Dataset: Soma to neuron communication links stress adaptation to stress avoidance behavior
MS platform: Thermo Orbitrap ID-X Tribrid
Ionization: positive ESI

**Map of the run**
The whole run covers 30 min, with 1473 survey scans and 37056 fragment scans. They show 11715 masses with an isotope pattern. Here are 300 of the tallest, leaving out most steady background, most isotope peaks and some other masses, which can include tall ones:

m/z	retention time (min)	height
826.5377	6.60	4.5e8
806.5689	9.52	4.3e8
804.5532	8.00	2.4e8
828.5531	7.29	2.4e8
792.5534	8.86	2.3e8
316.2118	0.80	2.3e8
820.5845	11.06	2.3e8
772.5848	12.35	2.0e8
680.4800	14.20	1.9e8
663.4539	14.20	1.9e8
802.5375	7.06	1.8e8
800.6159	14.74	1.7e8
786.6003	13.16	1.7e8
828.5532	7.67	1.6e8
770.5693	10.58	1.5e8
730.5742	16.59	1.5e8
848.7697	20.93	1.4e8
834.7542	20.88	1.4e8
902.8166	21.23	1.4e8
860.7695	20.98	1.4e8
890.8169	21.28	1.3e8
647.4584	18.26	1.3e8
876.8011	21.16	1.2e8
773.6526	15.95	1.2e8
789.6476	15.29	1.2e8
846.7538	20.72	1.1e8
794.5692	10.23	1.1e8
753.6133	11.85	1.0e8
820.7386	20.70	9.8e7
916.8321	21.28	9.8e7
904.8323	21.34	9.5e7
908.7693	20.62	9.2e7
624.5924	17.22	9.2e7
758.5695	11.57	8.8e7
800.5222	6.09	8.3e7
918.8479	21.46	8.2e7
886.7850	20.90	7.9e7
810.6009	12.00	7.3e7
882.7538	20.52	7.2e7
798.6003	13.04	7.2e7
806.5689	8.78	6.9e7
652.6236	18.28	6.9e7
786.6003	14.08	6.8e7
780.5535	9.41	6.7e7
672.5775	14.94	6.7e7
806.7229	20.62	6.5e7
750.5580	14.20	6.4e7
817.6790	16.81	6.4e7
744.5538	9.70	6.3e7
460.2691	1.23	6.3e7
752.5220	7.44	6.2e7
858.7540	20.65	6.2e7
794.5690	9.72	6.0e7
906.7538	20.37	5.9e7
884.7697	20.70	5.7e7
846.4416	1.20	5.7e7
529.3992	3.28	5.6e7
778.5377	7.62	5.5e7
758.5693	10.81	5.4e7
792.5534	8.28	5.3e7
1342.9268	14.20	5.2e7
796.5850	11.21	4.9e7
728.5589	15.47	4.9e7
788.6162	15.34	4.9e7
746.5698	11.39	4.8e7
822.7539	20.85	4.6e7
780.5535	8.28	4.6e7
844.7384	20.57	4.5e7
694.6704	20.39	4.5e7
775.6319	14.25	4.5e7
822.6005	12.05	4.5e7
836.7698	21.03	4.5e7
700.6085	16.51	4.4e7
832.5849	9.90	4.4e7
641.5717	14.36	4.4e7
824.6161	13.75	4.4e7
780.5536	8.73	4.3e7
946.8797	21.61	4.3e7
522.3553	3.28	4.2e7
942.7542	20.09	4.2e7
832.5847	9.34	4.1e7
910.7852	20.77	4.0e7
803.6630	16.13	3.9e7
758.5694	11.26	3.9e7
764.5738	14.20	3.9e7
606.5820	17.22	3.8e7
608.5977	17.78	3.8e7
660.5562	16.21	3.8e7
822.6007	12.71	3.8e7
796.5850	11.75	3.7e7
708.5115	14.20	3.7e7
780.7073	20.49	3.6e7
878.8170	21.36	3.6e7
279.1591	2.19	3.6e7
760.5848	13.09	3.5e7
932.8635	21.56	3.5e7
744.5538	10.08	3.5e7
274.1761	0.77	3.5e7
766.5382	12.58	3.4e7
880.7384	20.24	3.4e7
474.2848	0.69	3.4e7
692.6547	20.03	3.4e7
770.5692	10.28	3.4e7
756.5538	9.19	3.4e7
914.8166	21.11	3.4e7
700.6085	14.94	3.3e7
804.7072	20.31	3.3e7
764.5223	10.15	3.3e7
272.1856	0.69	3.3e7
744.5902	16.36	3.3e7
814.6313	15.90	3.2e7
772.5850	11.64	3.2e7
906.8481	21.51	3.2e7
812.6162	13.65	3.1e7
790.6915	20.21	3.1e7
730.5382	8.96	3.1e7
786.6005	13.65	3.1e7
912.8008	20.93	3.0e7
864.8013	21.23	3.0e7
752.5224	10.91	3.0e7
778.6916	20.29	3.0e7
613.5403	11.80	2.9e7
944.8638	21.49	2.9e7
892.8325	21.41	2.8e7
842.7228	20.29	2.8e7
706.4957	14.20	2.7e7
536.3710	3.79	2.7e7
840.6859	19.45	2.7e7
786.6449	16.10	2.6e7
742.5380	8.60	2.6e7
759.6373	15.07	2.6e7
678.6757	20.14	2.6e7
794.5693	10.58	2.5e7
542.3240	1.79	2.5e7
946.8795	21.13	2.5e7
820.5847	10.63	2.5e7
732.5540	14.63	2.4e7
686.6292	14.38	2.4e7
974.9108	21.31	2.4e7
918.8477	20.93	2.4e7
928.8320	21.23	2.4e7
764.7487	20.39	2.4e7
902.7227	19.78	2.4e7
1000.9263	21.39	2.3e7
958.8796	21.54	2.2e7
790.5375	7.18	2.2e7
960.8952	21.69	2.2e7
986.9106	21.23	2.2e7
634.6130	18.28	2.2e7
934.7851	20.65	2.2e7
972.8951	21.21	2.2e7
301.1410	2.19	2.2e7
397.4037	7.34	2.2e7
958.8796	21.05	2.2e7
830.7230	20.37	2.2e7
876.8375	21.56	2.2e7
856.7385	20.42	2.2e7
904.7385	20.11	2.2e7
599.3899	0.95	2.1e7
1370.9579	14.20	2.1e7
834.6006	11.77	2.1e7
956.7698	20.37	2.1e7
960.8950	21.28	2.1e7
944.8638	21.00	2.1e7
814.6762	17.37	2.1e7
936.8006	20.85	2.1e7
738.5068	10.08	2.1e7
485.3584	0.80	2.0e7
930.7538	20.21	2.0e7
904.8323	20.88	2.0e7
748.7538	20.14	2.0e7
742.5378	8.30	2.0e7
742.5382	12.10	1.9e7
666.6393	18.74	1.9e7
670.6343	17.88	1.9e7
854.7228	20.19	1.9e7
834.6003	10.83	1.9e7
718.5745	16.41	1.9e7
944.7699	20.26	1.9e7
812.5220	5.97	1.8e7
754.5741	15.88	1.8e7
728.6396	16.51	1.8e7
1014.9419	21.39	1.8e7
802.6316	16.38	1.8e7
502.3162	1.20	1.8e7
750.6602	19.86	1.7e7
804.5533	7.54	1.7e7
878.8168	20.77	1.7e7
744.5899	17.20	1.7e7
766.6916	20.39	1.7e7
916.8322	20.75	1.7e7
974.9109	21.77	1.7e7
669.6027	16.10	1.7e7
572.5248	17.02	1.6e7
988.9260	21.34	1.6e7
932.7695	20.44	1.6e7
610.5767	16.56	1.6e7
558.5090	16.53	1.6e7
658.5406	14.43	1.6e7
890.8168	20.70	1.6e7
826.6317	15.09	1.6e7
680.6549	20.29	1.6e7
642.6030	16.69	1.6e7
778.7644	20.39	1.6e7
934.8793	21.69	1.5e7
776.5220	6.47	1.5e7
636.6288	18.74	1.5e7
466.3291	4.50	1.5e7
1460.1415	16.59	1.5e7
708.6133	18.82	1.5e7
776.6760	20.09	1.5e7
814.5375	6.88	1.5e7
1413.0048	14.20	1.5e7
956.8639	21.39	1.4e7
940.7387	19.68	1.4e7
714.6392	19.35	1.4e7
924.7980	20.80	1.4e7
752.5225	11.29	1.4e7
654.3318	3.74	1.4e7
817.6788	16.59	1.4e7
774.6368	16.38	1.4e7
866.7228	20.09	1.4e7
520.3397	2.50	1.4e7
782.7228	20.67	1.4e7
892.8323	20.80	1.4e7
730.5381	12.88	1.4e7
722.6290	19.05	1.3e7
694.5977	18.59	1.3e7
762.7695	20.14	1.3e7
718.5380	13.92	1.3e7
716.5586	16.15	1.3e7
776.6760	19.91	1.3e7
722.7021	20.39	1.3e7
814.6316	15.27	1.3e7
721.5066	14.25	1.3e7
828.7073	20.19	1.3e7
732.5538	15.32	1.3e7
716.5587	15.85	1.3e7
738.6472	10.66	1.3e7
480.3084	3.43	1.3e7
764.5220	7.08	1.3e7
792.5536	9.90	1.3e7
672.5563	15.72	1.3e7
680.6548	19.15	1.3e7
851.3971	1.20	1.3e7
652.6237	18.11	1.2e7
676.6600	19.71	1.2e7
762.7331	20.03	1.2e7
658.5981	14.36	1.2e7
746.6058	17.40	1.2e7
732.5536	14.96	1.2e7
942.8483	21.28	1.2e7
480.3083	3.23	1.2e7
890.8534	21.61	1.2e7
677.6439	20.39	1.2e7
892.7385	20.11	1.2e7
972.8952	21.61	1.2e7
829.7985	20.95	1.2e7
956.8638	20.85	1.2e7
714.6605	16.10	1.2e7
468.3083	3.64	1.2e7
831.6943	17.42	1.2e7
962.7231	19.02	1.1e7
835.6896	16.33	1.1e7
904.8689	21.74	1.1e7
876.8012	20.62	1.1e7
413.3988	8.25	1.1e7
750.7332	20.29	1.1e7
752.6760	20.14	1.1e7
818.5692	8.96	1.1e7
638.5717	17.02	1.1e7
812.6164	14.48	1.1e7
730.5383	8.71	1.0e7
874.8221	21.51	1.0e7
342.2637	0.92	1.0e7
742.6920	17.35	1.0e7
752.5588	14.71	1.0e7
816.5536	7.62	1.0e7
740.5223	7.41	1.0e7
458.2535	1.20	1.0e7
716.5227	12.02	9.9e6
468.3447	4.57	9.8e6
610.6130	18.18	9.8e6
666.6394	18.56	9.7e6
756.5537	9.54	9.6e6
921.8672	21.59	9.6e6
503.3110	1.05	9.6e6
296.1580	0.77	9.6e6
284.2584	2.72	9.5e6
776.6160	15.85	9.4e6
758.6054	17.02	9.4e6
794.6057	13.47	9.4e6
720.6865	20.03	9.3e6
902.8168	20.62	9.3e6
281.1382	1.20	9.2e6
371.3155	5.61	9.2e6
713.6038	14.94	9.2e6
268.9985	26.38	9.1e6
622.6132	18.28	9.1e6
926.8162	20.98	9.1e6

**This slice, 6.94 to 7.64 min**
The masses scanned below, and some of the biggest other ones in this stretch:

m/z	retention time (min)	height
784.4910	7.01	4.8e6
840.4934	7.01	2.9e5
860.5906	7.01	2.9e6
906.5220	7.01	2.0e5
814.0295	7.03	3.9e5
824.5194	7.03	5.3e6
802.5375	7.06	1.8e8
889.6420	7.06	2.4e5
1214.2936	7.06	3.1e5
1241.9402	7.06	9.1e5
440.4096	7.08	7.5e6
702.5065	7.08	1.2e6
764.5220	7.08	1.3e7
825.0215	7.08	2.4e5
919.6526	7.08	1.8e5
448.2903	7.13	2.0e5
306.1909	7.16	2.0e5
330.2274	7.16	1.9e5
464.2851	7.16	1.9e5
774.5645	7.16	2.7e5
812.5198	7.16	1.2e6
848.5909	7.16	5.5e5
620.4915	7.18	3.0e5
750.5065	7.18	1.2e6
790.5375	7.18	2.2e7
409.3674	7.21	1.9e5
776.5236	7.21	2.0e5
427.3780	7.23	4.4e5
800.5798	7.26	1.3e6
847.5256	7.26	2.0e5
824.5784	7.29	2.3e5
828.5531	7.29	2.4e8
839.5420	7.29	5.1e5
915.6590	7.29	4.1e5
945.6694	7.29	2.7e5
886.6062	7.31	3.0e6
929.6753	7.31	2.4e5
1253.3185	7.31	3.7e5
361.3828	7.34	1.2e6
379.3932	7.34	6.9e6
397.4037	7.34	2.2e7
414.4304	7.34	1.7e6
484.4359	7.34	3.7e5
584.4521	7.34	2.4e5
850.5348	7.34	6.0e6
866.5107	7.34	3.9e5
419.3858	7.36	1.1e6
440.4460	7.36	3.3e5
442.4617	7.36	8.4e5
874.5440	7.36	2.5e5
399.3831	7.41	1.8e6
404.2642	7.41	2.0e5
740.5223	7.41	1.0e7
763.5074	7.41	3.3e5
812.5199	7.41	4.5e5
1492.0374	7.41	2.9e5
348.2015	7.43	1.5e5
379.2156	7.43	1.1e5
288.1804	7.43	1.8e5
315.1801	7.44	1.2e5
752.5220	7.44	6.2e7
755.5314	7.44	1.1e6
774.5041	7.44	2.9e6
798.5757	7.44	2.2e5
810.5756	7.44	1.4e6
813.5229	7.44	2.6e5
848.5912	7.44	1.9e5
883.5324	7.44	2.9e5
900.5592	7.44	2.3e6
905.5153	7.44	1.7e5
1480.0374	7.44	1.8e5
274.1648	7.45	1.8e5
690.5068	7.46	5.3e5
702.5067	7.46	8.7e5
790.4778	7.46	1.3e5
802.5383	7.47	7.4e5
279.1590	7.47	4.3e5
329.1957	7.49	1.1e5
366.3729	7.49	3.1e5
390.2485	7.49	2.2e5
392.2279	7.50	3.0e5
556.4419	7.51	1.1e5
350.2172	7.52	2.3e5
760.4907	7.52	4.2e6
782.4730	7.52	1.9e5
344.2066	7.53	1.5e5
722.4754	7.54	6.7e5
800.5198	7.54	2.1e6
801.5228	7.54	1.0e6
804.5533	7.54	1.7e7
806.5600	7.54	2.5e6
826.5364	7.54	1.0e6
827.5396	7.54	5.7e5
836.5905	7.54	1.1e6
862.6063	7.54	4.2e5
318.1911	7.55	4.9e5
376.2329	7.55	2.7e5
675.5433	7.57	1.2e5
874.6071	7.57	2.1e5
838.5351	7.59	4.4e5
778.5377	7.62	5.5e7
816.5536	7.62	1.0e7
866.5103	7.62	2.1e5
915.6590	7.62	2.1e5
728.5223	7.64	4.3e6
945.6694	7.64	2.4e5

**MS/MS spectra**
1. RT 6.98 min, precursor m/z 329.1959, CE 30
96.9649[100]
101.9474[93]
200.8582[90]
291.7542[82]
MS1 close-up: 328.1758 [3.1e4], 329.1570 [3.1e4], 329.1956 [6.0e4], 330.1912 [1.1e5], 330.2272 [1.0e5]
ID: Tentative composition C17H29O6+. Another ion of the same compound would help confirm this. Much of the strong signal is not assigned to this ion.

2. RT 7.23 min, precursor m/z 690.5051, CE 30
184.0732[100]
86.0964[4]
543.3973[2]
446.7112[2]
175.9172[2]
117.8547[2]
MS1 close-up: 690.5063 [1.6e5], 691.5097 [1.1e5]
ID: PC 29:1, C37H72NO8P, [M+H]+; phosphatidylcholine by its class-specific fragments. Sum composition; the individual chains are not resolved.
Assigned peaks: m/z 184.0732 C5H15NO4P+

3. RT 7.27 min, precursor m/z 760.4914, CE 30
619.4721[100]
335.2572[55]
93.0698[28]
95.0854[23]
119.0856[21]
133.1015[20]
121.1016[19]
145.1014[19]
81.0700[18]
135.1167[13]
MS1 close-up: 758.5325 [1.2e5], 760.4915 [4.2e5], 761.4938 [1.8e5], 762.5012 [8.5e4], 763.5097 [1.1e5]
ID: [M+H]+ of PE 38:8, C43H70NO8P (rule-based lipid annotation).
Assigned peaks: m/z 619.4721 C41H63O4+; m/z 335.2572 C21H35O3+; m/z 145.1014 C11H13+; m/z 135.1167 C10H15+; m/z 133.1015 C10H13+; m/z 121.1016 C9H13+; m/z 119.0856 C9H11+; m/z 95.0854 C7H11+; m/z 93.0698 C7H9+; m/z 81.0700 C6H9+

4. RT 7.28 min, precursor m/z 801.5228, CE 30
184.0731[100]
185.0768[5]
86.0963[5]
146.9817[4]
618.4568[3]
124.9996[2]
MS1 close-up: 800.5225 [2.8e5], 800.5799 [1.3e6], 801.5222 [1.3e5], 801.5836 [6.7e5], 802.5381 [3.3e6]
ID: Probably PC 38:9, C46H74NO8P, as [M+H]+. What was isolated is the M+1 isotope of that ion. The spectrum may be mixed.

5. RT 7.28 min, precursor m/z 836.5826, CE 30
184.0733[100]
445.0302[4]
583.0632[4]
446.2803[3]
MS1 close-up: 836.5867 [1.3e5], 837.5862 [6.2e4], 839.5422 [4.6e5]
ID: Tentative composition C47H83NO9P+.
Assigned peaks: m/z 184.0733 C5H15NO4P+

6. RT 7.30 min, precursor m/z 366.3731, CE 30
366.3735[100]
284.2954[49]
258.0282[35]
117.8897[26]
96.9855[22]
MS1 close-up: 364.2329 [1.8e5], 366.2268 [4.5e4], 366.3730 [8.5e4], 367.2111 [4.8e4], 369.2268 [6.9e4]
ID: Tentative composition C24H48NO+.

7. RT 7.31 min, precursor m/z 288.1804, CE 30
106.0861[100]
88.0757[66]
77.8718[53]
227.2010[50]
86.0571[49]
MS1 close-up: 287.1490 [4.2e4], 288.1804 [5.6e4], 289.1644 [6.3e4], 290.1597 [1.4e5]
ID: Tentative composition C14H26NO5+.
Assigned peaks: m/z 106.0861 C4H12NO2+; m/z 88.0757 C4H10NO+

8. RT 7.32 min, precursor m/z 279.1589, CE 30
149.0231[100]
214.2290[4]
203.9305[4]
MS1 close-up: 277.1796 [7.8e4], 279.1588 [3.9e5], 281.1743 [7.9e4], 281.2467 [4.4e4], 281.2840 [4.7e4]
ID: Likely formula C16H22O4 ([M+H]+, ion C16H23O4+). Likely class: Benzene and substituted derivatives.
Assigned peaks: m/z 149.0231 C8H5O3+
Candidates for C16H22O4 [M+H]+, with the chance of each: Dibutyl phthalate, CCCCOC(=O)c1ccccc1C(=O)OCCCC (26%); Diisobutyl phthalate, CC(C)COC(=O)c1ccccc1C(=O)OCC(C)C (6%); Octyl hydrogen phthalate, CCCCCCCCOC(=O)c1ccccc1C(=O)O (5%); other (63%)

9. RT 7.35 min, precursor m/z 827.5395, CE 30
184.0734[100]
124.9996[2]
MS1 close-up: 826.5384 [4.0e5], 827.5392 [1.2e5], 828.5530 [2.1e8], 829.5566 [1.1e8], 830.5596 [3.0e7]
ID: Probably PC 40:10, C48H76NO8P, as [M+H]+. What was isolated is the M+1 isotope of that ion.

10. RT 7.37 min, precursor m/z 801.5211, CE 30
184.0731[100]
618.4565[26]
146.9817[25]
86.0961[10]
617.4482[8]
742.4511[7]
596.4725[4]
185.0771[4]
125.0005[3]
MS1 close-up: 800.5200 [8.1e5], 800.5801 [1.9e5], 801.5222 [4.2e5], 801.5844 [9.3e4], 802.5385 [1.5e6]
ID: Tentative composition C44H76NNaO8P+. Likely class: Glycerophospholipids. What was isolated is the M+1 isotope of that ion.

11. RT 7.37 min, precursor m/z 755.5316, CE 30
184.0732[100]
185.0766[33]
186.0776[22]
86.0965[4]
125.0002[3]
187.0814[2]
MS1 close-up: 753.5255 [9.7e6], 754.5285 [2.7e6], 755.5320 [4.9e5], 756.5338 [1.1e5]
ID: Tentative composition C41H76N2O8P+. Another ion of the same compound would help confirm this.
Assigned peaks: m/z 184.0732 C5H15NO4P+

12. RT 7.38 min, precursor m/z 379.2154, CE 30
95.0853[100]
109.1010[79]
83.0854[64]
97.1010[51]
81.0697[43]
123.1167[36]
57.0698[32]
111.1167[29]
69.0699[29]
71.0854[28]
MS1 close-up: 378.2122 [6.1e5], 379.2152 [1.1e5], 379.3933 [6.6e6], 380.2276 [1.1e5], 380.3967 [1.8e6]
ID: Tentative composition C17H32NO8+. What was isolated is the M+1 isotope of that ion. The spectrum may be mixed.

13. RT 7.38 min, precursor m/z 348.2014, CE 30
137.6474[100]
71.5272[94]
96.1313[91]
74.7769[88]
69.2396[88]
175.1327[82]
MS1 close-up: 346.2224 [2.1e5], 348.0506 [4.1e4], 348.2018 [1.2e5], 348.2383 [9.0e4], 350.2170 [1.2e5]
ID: Tentative composition C16H30NO7+. This scan alone may not settle the call. Much of the strong signal is not assigned to this ion. The spectrum may be mixed.

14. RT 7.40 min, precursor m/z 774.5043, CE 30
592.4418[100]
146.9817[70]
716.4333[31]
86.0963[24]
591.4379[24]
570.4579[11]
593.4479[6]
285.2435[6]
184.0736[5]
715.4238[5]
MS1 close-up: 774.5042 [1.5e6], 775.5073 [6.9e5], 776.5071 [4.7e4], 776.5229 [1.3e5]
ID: Ion formula C42H74NNaO8P+; adduct and structure open.

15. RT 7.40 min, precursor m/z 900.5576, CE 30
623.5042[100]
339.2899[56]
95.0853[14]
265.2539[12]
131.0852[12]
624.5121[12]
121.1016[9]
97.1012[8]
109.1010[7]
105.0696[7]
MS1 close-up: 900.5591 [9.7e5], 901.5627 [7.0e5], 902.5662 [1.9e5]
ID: Ion formula C47H83NO13P+; adduct and structure open. Likely class: Glycerophospholipids.
Assigned peaks: m/z 131.0852 C10H11+; m/z 121.1016 C9H13+; m/z 109.1010 C8H13+; m/z 105.0696 C8H9+; m/z 97.1012 C7H13+; m/z 95.0853 C7H11+

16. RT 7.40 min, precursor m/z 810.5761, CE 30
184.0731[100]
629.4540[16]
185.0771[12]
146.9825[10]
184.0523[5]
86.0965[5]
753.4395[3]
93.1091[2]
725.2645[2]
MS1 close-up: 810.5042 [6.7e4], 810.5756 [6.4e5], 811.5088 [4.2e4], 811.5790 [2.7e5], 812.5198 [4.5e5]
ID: Tentative composition C42H83NO11P+. What was isolated is the M+2 isotope of that ion.

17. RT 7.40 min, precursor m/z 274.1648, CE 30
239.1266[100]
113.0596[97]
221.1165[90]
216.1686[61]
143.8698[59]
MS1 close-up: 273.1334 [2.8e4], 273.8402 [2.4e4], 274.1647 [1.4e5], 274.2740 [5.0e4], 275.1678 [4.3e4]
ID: Tentative composition C13H24NO5+.
Assigned peaks: m/z 239.1266 C13H19O4+ (loss of H2O + NH3); m/z 221.1165 C13H17O3+ (loss of 2 H2O + NH3); m/z 113.0596 C6H9O2+

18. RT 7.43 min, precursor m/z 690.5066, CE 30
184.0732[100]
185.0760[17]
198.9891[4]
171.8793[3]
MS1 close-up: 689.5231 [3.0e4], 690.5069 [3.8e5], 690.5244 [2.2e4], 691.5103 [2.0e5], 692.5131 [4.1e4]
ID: Likely formula C37H72NO8P ([M+H]+, ion C37H73NO8P+).
Assigned peaks: m/z 184.0732 C5H15NO4P+

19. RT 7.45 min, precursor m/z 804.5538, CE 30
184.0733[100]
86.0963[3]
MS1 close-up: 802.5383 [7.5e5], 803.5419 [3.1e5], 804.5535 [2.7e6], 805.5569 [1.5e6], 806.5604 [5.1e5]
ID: [M+H]+ of PC 38:7, C46H78NO8P.
Assigned peaks: m/z 184.0733 C5H15NO4P+

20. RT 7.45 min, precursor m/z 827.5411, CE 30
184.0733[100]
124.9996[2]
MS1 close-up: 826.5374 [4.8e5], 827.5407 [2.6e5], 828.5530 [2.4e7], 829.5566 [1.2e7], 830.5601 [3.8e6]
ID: Tentative composition C46H78NNaO8P+. What was isolated is the M+1 isotope of that ion.

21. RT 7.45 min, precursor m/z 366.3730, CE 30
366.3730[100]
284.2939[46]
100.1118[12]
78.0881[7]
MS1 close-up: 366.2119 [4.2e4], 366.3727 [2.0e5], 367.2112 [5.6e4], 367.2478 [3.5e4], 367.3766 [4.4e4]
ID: Ion formula C24H48NO+; adduct and structure open.
Assigned peaks: m/z 366.3730 C24H48NO+ (precursor); m/z 284.2939 C18H38NO+ (loss of C6H10); m/z 100.1118 C6H14N+
Candidates for C24H47NO [M+H]+, with the chance of each: N-cyclohexyloctadecanamide, CCCCCCCCCCCCCCCCCC(=O)NC1CCCCC1 (11%); N-(3-ethylcyclobutyl)octadecanamide, CCCCCCCCCCCCCCCCCC(=O)NC1CC(CC)C1 (5%); other (84%)

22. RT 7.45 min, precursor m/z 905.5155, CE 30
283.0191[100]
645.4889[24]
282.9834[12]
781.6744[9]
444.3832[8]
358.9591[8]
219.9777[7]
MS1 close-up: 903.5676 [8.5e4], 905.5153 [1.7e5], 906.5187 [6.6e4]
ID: Comes out with scan 15, and the two masses fit one molecule, C47H79O13P, as [M+NH4]+ there and [M+Na]+ here. Probably PI 38:6, C47H79O13P, as [M+Na]+.
Assigned peaks: m/z 645.4889 C34H70NaO9+; m/z 283.0191 C6H13NaO9P+

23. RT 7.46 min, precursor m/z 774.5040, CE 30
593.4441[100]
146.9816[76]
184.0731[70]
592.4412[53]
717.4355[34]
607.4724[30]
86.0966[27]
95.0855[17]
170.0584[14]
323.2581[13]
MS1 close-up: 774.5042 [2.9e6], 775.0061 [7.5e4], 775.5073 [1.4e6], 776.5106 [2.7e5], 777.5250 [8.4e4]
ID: Likely formula C42H74NO8P ([M+Na]+, ion C42H74NNaO8P+). Likely class: Glycerophospholipids. This scan alone may not settle the call.
Assigned peaks: m/z 607.4724 C40H63O4+; m/z 323.2581 C20H35O3+; m/z 146.9816 C2H5NaO4P+; m/z 95.0855 C7H11+; m/z 86.0966 C5H12N+

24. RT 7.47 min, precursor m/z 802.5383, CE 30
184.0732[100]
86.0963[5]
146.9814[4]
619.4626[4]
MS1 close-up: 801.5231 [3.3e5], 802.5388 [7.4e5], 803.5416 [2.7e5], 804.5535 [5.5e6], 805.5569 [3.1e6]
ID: Tentative composition C44H78NNaO8P+. Likely class: Glycerophospholipids. This scan alone may not settle the call.
Assigned peaks: m/z 86.0963 C5H12N+

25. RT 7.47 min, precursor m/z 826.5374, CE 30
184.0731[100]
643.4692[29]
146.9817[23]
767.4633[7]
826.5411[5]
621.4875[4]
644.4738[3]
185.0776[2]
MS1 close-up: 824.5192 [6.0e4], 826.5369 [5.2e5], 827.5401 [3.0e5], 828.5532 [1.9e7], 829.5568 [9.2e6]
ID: Appears at about the same time as scan 19, and together they fit one molecule, C46H78NO8P, as [M+H]+ there and [M+Na]+ here. So this ion is probably C46H78NNaO8P+.
Assigned peaks: m/z 826.5411 C46H78NNaO8P+ (precursor); m/z 621.4875 C41H65O4+; m/z 146.9817 C2H5NaO4P+

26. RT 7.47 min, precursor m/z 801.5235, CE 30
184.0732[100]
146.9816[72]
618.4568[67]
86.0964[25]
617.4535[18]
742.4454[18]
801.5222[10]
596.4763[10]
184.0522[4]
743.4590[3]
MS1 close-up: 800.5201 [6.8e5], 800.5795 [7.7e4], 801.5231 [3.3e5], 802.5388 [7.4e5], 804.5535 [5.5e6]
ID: Ion formula C44H76NNaO8P+; adduct and structure open. Likely class: Glycerophospholipids. What was isolated is the M+1 isotope of that ion.

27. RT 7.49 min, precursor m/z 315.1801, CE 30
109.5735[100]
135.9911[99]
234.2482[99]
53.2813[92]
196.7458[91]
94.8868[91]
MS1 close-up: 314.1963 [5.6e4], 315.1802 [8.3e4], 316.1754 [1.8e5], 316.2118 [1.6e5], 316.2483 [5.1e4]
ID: Tentative composition C16H27O6+. Another ion of the same compound would help confirm this. Much of the strong signal is not assigned to this ion.

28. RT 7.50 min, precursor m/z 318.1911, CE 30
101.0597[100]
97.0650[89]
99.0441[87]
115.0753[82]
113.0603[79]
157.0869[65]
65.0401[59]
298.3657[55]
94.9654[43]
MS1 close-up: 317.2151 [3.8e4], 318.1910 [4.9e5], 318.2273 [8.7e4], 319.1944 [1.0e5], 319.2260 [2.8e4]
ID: Tentative composition C15H28NO6+.
Assigned peaks: m/z 115.0753 C6H11O2+; m/z 113.0603 C6H9O2+; m/z 101.0597 C5H9O2+; m/z 99.0441 C5H7O2+; m/z 97.0650 C6H9O+

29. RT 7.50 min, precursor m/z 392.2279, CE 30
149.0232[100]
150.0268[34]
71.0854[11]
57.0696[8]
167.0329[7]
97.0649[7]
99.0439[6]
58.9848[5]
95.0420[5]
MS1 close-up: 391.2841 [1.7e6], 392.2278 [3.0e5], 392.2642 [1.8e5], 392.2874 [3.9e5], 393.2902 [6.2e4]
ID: Tentative composition C18H34NO8+. The call may need more than this one scan. The spectrum may be mixed.
Assigned peaks: m/z 167.0329 C8H7O4+; m/z 149.0232 C8H5O3+; m/z 99.0439 C5H7O2+; m/z 97.0649 C6H9O+; m/z 71.0854 C5H11+; m/z 57.0696 C4H9+

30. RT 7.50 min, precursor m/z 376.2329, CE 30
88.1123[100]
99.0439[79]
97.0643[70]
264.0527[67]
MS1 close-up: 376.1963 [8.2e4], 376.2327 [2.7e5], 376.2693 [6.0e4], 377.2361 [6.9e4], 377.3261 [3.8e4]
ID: Tentative composition C18H34NO7+.
Assigned peaks: m/z 99.0439 C5H7O2+; m/z 97.0643 C6H9O+; m/z 88.1123 C5H14N+

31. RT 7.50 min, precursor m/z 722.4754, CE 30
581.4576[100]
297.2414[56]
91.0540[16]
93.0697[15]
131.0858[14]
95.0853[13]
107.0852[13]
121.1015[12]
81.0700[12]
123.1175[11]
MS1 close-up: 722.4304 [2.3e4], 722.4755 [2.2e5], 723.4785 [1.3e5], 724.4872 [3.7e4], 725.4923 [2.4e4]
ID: Fragments are those of a phosphatidylethanolamine. Mass fits PE 35:6, C40H68NO8P, as [M+H]+.
Assigned peaks: m/z 297.2414 C18H33O3+; m/z 131.0858 C10H11+; m/z 123.1175 C9H15+; m/z 121.1015 C9H13+; m/z 107.0852 C8H11+; m/z 95.0853 C7H11+; m/z 93.0697 C7H9+; m/z 91.0540 C7H7+; m/z 81.0700 C6H9+

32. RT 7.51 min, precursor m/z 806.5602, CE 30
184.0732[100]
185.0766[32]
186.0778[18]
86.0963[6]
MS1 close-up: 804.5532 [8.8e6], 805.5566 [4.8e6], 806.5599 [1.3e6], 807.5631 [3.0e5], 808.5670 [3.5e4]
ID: Probably PC 38:7, C46H78NO8P, as [M+H]+. What was isolated is the M+2 isotope of that ion.

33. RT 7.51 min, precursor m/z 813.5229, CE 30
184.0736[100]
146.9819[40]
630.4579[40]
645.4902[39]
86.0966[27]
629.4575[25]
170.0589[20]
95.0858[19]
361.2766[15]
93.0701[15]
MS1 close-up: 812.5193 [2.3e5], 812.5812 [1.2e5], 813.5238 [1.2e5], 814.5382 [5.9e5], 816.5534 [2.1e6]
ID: Ion formula C45H76NNaO8P+; adduct and structure open. Likely class: Glycerophospholipids. What was isolated is the M+1 isotope of that ion.

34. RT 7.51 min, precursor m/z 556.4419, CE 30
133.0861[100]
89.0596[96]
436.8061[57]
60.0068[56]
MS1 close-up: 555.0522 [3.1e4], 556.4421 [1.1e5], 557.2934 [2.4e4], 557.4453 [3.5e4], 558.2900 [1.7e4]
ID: Likely formula C28H58O9 ([M+NH4]+, ion C28H62NO9+). Likely class: Organooxygen compounds.
Assigned peaks: m/z 133.0861 C6H13O3+; m/z 89.0596 C4H9O2+
Candidates for C28H58O9 [M+NH4]+, with the chance of each: Octaethylene glycol monododecyl ether, CCCCCCCCCCCCOCCOCCOCCOCCOCCOCCOCCOCCO (30%); CCCCCCOCCOCCOCCOCCOCCOCCOCCOCCOCCCCCC (7%); CCCCCCCOCCOCCOCCOCCOCCOCCOCCOCCOCCCCC (4%); other (59%)

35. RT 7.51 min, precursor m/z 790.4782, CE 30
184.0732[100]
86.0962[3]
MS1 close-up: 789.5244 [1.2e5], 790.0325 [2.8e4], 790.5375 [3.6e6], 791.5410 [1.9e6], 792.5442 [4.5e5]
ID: Elutes with scan 23, and together they fit one molecule, C42H74NO8P, as [M+Na]+ there and [M+K]+ here. Tentatively the lipid PC 34:5 (C42H74NO8P, [M+K]+). Another ion of the same compound would help confirm this. The spectrum may be mixed.

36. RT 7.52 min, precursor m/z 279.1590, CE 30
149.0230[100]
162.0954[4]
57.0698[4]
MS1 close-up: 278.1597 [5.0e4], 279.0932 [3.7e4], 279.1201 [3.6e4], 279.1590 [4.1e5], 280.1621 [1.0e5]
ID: Likely formula C16H22O4 ([M+H]+, ion C16H23O4+). Likely class: Benzene and substituted derivatives.
Assigned peaks: m/z 149.0230 C8H5O3+
Candidates for C16H22O4 [M+H]+, with the chance of each: Dibutyl phthalate, CCCCOC(=O)c1ccccc1C(=O)OCCCC (32%); Diisobutyl phthalate, CC(C)COC(=O)c1ccccc1C(=O)OCC(C)C (8%); Octyl hydrogen phthalate, CCCCCCCCOC(=O)c1ccccc1C(=O)O (6%); other (54%)

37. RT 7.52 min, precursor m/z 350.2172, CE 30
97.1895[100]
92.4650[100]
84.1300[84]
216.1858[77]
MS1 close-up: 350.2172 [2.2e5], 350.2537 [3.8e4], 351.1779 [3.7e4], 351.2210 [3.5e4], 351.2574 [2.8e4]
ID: Tentative composition C16H32NO7+. Another ion of the same compound would help confirm this. Much of the strong signal is not assigned to this ion.

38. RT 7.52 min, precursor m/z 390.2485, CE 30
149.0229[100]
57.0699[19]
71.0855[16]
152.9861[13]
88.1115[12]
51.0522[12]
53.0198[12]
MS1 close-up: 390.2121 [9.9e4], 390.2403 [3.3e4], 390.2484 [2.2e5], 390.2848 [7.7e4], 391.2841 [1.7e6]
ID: Fragments with one fitting formula: 88.1115 C5H14N+, 71.0855 C5H11+, 57.0699 C4H9+. No formula scored well. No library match.

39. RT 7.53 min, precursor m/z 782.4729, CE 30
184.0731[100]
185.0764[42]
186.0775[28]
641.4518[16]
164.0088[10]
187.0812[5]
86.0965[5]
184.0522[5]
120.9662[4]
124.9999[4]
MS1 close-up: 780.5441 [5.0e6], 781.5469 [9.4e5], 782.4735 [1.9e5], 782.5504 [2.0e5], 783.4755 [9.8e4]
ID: This mass peaks at the same time as that of scan 3, and together they fit one molecule, C43H70NO8P, as [M+H]+ there and [M+Na]+ here. The ion is then C43H70NNaO8P+.
Assigned peaks: m/z 641.4518 C41H62NaO4+; m/z 164.0088 C2H8NNaO4P+; m/z 86.0965 C5H12N+

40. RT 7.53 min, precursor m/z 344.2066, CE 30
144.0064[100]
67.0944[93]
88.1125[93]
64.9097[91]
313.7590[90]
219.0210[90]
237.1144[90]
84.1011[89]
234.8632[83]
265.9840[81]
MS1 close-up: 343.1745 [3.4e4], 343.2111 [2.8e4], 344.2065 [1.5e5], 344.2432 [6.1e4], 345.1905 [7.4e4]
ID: Tentative composition C17H30NO6+. Another ion of the same compound would help confirm this. Much of the strong signal is not assigned to this ion.

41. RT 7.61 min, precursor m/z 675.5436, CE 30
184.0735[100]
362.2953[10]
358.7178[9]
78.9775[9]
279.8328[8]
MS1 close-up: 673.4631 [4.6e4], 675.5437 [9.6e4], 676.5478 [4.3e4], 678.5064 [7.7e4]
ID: Level 3: SM 32:1;O2 | C37H75N2O6P | [M+H]+.
Assigned peaks: m/z 184.0735 C5H15NO4P+

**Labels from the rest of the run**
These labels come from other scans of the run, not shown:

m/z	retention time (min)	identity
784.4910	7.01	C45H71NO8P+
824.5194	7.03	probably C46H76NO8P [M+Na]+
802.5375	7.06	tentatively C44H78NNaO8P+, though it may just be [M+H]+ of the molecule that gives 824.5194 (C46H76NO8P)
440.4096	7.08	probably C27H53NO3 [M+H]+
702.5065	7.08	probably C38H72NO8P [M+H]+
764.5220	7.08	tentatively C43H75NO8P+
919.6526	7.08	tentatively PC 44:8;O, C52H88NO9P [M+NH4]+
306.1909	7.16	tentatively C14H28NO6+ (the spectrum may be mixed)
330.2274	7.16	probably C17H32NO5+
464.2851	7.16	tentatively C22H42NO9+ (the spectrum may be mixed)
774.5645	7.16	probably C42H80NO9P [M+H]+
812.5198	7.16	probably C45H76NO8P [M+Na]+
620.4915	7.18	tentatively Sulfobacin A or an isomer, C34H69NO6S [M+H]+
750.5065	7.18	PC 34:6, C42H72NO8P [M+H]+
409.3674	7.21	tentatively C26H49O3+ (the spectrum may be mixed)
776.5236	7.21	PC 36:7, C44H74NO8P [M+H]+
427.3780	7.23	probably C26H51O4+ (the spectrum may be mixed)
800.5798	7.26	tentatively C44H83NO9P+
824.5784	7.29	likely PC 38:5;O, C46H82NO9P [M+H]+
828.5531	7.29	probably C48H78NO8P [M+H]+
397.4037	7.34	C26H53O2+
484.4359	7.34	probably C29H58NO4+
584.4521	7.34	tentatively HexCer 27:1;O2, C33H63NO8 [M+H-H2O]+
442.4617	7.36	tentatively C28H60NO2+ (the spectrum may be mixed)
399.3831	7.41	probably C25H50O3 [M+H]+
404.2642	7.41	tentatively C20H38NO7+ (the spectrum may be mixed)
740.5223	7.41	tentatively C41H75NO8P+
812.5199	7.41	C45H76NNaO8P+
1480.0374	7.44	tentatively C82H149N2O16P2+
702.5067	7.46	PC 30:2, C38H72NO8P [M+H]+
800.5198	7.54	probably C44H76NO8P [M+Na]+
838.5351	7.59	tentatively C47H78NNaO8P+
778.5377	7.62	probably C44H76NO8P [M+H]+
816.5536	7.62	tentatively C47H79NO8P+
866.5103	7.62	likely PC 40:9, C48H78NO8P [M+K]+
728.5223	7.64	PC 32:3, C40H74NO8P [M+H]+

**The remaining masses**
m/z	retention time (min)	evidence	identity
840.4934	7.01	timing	probably [M+K]+ of the molecule that gives 824.5194 (C46H76NO8P)
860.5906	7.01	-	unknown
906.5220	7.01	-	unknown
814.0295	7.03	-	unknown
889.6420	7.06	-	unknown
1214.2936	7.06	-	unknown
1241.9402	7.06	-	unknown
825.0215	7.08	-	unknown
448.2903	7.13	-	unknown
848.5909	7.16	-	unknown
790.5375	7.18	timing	probably [M+H]+ of the molecule that gives 812.5198 (C45H76NO8P)
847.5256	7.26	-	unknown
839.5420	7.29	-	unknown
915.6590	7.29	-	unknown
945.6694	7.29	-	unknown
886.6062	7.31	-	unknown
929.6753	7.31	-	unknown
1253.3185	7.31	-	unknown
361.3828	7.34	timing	probably [M+H-2H2O]+ of the molecule that gives 397.4037 (C26H52O2)
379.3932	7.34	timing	probably [M+H-H2O]+ of the molecule that gives 397.4037 (C26H52O2)
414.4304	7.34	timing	probably [M+NH4]+ of the molecule that gives 397.4037 (C26H52O2)
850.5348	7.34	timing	probably [M+Na]+ of the molecule that gives 828.5531 (C48H78NO8P)
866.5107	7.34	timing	probably [M+K]+ of the molecule that gives 828.5531 (C48H78NO8P)
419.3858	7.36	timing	probably [M+Na]+ of the molecule that gives 397.4037 (C26H52O2)
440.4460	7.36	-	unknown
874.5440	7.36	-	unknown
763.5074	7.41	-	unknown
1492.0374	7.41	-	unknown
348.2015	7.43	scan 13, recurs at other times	tentatively C16H30NO7+ (the spectrum may be mixed) (perhaps background, or a peak's tail)
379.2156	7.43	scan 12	perhaps an isotope peak of C17H32NO8+
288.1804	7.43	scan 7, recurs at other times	tentatively C14H26NO5+ (perhaps background, or a peak's tail)
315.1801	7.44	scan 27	tentatively C16H27O6+ (the spectrum may be mixed)
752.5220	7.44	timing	probably [M+H]+ of the molecule that gives 790.4778 (tentatively PC 34:5)
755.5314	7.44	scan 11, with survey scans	probably an isotope peak of 752.5220, and not the ion that its scan alone suggests
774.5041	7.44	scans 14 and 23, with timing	probably [M+Na]+ of the molecule that gives 790.4778 (tentatively PC 34:5)
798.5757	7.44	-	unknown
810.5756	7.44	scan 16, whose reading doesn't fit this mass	unknown
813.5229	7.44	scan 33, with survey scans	probably an isotope peak of 812.5199
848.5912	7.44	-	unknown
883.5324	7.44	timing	probably [M+H]+ of the molecule that gives 905.5153 (likely PI 38:6)
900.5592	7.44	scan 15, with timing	probably [M+NH4]+ of the molecule that gives 905.5153 (likely PI 38:6)
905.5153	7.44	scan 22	likely PI 38:6, C47H79O13P [M+Na]+
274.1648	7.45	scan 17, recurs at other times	tentatively C13H24NO5+ (perhaps background, or a peak's tail)
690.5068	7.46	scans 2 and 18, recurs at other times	PC 29:1, C37H72NO8P [M+H]+ (perhaps background, or a peak's tail)
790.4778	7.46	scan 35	tentatively PC 34:5, C42H74NO8P [M+K]+ (the spectrum may be mixed)
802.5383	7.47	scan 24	tentatively C44H78NNaO8P+
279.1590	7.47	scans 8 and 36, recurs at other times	probably C16H22O4 [M+H]+ (perhaps background, or a peak's tail)
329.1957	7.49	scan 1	tentatively C17H29O6+ (the spectrum may be mixed)
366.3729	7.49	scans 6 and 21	tentatively C24H48NO+
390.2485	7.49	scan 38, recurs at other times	unknown (perhaps background, or a peak's tail)
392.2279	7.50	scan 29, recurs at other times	tentatively C18H34NO8+ (the spectrum may be mixed) (perhaps background, or a peak's tail)
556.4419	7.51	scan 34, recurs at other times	probably C28H58O9 [M+NH4]+ (perhaps background, or a peak's tail)
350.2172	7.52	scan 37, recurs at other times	tentatively C16H32NO7+ (the spectrum may be mixed) (perhaps background, or a peak's tail)
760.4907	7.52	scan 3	PE 38:8, C43H70NO8P [M+H]+
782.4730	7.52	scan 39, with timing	probably [M+Na]+ of the molecule that gives 760.4907 (PE 38:8)
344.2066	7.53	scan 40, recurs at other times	tentatively C17H30NO6+ (the spectrum may be mixed) (perhaps background, or a peak's tail)
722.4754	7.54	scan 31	PE 35:6, C40H68NO8P [M+H]+
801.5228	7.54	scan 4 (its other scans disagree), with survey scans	probably an isotope peak of 800.5198
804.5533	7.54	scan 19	PC 38:7, C46H78NO8P [M+H]+
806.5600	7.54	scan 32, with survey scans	probably an isotope peak of 804.5533
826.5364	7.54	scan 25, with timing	probably [M+Na]+ of the molecule that gives 804.5533 (PC 38:7)
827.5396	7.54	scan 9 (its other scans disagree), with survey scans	probably an isotope peak of 826.5364
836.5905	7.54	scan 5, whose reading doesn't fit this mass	unknown
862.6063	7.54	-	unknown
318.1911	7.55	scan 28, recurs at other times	tentatively C15H28NO6+ (perhaps background, or a peak's tail)
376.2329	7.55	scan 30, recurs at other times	tentatively C18H34NO7+ (perhaps background, or a peak's tail)
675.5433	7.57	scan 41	SM 32:1;O2, C37H75N2O6P [M+H]+
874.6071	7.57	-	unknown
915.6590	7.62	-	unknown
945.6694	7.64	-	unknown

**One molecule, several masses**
- At 7.03 min, 2 masses probably come from one molecule, C46H76NO8P: 824.5194 [M+Na]+ and 840.4934 [M+K]+.
- At 7.16 min, 2 masses probably come from one molecule, C45H76NO8P: 812.5198 [M+Na]+ and 790.5375 [M+H]+.
- At 7.29 min, 3 masses probably come from one molecule, C48H78NO8P: 828.5531 [M+H]+, 850.5348 [M+Na]+ and 866.5107 [M+K]+.
- At 7.34 min, 5 masses probably come from one molecule, C26H52O2: 397.4037 [M+H]+, 419.3858 [M+Na]+, 414.4304 [M+NH4]+, 379.3932 [M+H-H2O]+ and 361.3828 [M+H-2H2O]+.
- At 7.44 min, 3 masses probably come from one molecule, likely PI 38:6 (C47H79O13P): 905.5153 [M+Na]+, 883.5324 [M+H]+ and 900.5592 [M+NH4]+.
- At 7.46 min, 3 masses probably come from one molecule, tentatively PC 34:5 (C42H74NO8P): 790.4778 [M+K]+, 752.5220 [M+H]+ and 774.5041 [M+Na]+.
- At 7.52 min, 2 masses probably come from one molecule, PE 38:8 (C43H70NO8P): 760.4907 [M+H]+ and 782.4730 [M+Na]+.
- At 7.54 min, 2 masses probably come from one molecule, PC 38:7 (C46H78NO8P): 804.5533 [M+H]+ and 826.5364 [M+Na]+.